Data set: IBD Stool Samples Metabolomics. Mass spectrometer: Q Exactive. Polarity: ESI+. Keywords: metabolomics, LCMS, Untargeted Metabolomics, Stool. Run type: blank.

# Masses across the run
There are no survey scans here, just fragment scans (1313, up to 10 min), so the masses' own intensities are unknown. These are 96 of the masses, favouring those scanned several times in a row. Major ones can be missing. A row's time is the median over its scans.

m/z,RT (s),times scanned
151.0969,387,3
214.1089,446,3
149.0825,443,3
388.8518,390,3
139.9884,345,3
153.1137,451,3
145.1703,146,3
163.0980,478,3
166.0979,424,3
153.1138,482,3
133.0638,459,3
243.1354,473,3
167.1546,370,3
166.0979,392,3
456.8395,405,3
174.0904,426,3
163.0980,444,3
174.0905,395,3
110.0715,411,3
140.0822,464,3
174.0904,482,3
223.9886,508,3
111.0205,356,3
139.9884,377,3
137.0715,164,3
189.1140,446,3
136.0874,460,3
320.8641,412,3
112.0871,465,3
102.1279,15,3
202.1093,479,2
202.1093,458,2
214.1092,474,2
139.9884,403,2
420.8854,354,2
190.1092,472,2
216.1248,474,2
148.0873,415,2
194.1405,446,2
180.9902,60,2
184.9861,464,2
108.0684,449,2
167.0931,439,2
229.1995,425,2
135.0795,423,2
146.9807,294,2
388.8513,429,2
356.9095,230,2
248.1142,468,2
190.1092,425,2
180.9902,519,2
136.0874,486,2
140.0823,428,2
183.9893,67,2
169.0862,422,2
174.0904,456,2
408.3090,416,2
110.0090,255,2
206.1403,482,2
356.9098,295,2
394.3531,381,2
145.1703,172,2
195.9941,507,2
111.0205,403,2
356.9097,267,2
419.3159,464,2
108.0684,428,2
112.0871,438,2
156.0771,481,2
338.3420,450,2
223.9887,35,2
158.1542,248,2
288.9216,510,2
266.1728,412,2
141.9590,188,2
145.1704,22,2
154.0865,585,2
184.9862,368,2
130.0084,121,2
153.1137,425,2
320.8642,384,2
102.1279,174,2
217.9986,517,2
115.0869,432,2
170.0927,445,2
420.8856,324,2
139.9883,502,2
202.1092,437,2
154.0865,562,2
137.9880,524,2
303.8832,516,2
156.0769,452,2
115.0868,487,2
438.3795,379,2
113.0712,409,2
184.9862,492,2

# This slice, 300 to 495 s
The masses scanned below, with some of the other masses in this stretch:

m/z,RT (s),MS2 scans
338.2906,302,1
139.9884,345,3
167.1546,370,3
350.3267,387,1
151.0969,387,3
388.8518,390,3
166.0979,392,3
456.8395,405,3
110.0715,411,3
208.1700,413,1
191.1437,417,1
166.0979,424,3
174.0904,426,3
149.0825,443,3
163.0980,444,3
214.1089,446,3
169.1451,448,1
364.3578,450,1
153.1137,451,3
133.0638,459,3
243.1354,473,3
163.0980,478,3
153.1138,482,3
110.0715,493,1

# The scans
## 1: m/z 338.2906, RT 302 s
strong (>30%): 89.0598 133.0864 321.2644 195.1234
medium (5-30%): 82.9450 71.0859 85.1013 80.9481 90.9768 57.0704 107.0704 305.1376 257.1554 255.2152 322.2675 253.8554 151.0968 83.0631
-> Likely formula C17H36O5 ([M+NH4]+, ion C17H40NO5+). (p = 0.97). Likely class: Organooxygen compounds.
Fragment ions:
- 321.2644: C17H37O5+ (NH3 lost)
- 195.1234: C8H19O5+ (C9H21N lost)
- 151.0968: C6H15O4+ (C11H25NO lost)
- 107.0704: C4H11O3+
- 85.1013: C6H13+
- 71.0859: C5H11+
- 57.0704: C4H9+
Chance of each structure for C17H36O5 [M+NH4]+:
- 2-[2-[2-(2-nonoxyethoxy)ethoxy]ethoxy]ethanol, CCCCCCCCCOCCOCCOCCOCCO, p=0.29
- 2-[2-[2-[2-(7-methyloctoxy)ethoxy]ethoxy]ethoxy]ethanol, CC(C)CCCCCCOCCOCCOCCOCCO, p=0.18
- 2-[2-[2-[2-(6-methyloctoxy)ethoxy]ethoxy]ethoxy]ethanol, CCC(C)CCCCCOCCOCCOCCOCCO, p=0.09
- not listed, p=0.44

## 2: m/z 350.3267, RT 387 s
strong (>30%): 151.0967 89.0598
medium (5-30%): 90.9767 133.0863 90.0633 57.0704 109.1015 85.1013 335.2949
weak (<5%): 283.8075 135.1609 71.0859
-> Likely formula C19H40O4 ([M+NH4]+, ion C19H44NO4+). (p = 0.94). Likely class: Organooxygen compounds.
Fragment ions:
- 151.0967: C6H15O4+ (C13H29N lost)
- 109.1015: C8H13+
- 85.1013: C6H13+
- 71.0859: C5H11+
- 57.0704: C4H9+
Chance of each structure for C19H40O4 [M+NH4]+:
- 2-[2-(2-tridecoxyethoxy)ethoxy]ethanol, CCCCCCCCCCCCCOCCOCCOCCO, p=0.50
- 2-[2-(2-tridecan-2-yloxyethoxy)ethoxy]ethanol, CCCCCCCCCCCC(C)OCCOCCOCCO, p=0.09
- not listed, p=0.41

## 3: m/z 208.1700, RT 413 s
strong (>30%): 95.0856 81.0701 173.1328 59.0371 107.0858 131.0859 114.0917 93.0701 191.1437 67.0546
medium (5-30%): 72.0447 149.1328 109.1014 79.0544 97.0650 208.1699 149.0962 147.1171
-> A weak lead: FA 13:3 amide, C13H21NO, [M+H]+. (p = 0.54).
Fragment ions:
- 208.1699: precursor
- 191.1437: C13H19O+ (NH3 lost)
- 173.1328: C13H17+ (H2O + NH3 lost)
- 149.1328: C11H17+ (C2H5NO lost)
- 149.0962: C10H13O+ (C3H9N lost)
- 147.1171: C11H15+ (C2H7NO lost)
- 131.0859: C10H11+
- 114.0917: C6H12NO+ (C7H10 lost)
- 109.1014: C8H13+ (C5H9NO lost)
- 107.0858: C8H11+ (C5H11NO lost)
- 97.0650: C6H9O+ (C7H13N lost)
- 95.0856: C7H11+ (C6H11NO lost)
- 93.0701: C7H9+ (C6H13NO lost)
- 81.0701: C6H9+ (C7H13NO lost)
- 79.0544: C6H7+ (C7H15NO lost)
- 72.0447: C3H6NO+ (C10H16 lost)
- 67.0546: C5H7+ (C8H15NO lost)

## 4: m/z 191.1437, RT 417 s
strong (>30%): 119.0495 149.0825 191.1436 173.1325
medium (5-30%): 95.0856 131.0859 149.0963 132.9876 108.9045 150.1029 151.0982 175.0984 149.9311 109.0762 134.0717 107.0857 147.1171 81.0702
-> Comes out with scan 3, and the two masses fit one molecule, C13H21NO, as [M+H]+ there and [M+H-NH3]+ here. The ion is then C13H19O+.
Fragment ions:
- 191.1436: precursor
- 173.1325: C13H17+ (H2O lost)
- 149.0963: C10H13O+ (C3H6 lost)
- 147.1171: C11H15+ (C2H4O lost)
- 131.0859: C10H11+ (C3H8O lost)
- 119.0495: C8H7O+ (C5H12 lost)
- 107.0857: C8H11+ (C5H8O lost)
- 95.0856: C7H11+ (C6H8O lost)
- 81.0702: C6H9+ (C7H10O lost)

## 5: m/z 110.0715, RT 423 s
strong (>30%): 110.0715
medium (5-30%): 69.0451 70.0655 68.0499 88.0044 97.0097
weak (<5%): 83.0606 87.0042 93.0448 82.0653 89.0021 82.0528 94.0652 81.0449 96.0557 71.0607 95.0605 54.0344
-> Composition C5H8N3+; not identified further. (p = 1.00).
Fragment ions:
- 110.0715: precursor
- 96.0557: C4H6N3+ (CH2 lost)
- 93.0448: C5H5N2+ (NH3 lost)
- 83.0606: C4H7N2+ (HCN lost)
- 81.0449: C4H5N2+ (CH3N lost)
- 71.0607: C3H7N2+ (C2HN lost)
- 70.0655: C4H8N+ (CN2 lost)
- 69.0451: C3H5N2+ (C2H3N lost)
- 68.0499: C4H6N+ (CH2N2 lost)
- 54.0344: C3H4N+ (C2H4N2 lost)

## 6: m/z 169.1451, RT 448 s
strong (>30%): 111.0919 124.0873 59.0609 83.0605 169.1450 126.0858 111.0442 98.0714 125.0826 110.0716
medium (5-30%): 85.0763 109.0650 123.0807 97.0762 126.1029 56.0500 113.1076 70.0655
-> Likely formula C8H16N4 ([M+H]+, ion C8H17N4+). (p = 0.81).
Fragment ions:
- 169.1450: precursor
- 126.1029: C6H12N3+ (C2H5N lost)
- 125.0826: C5H9N4+ (C3H8 lost)
- 124.0873: C6H10N3+ (C2H7N lost)
- 113.1076: C6H13N2+ (C2H4N2 lost)
- 111.0919: C6H11N2+ (C2H6N2 lost)
- 110.0716: C5H8N3+ (C3H9N lost)
- 98.0714: C4H8N3+ (C4H9N lost)
- 97.0762: C5H9N2+ (C3H8N2 lost)
- 85.0763: C4H9N2+ (C4H8N2 lost)
- 83.0605: C4H7N2+ (C4H10N2 lost)
- 70.0655: C4H8N+ (C4H9N3 lost)
- 59.0609: C2H7N2+ (C6H10N2 lost)
- 56.0500: C3H6N+ (C5H11N3 lost)

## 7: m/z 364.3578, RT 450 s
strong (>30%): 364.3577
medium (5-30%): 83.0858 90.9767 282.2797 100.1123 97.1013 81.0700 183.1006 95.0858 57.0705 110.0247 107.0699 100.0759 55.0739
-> Composition C24H46NO+; not identified further. (p = 0.99).
Fragment ions:
- 364.3577: precursor
- 282.2797: C18H36NO+ (C6H10 lost)
- 100.1123: C6H14N+
- 100.0759: C5H10NO+
- 97.1013: C7H13+
- 95.0858: C7H11+
- 83.0858: C6H11+
- 81.0700: C6H9+
- 57.0705: C4H9+

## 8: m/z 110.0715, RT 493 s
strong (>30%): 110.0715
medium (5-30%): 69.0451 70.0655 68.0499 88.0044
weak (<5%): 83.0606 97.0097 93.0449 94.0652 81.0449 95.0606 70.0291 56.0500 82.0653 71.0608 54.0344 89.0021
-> Composition C5H8N3+; not identified further. (p = 1.00).
Fragment ions:
- 110.0715: precursor
- 93.0449: C5H5N2+ (NH3 lost)
- 83.0606: C4H7N2+ (HCN lost)
- 81.0449: C4H5N2+ (CH3N lost)
- 71.0608: C3H7N2+ (C2HN lost)
- 70.0655: C4H8N+ (CN2 lost)
- 69.0451: C3H5N2+ (C2H3N lost)
- 68.0499: C4H6N+ (CH2N2 lost)
- 56.0500: C3H6N+ (C2H2N2 lost)
- 54.0344: C3H4N+ (C2H4N2 lost)

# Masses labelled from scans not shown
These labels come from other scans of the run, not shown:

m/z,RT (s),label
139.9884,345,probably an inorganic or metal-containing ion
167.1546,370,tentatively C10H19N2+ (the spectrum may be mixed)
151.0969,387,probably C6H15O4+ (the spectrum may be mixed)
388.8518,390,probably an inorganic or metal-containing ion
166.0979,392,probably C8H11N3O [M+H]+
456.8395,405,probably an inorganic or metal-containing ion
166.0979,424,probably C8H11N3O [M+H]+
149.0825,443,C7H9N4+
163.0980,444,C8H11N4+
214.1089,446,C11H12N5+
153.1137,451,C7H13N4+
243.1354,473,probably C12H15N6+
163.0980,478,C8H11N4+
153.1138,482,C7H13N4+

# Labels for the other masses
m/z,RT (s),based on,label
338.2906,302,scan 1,probably C17H36O5 [M+NH4]+
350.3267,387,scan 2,"probably C19H40O4 [M+NH4]+, in a PEG-type series, so probably a contaminant"
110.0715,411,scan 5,C5H8N3+
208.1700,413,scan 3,"tentatively FA 13:3 amide, C13H21NO [M+H]+"
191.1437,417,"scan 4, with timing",probably [M+H-NH3]+ of the molecule that gives 208.1700 (tentatively FA 13:3 amide)
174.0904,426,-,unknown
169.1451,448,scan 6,probably C8H16N4 [M+H]+
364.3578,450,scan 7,C24H46NO+
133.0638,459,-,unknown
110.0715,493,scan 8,C5H8N3+

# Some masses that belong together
- At 413 s, 2 masses probably come from one molecule, tentatively FA 13:3 amide (C13H21NO): 208.1700 [M+H]+ and 191.1437 [M+H-NH3]+.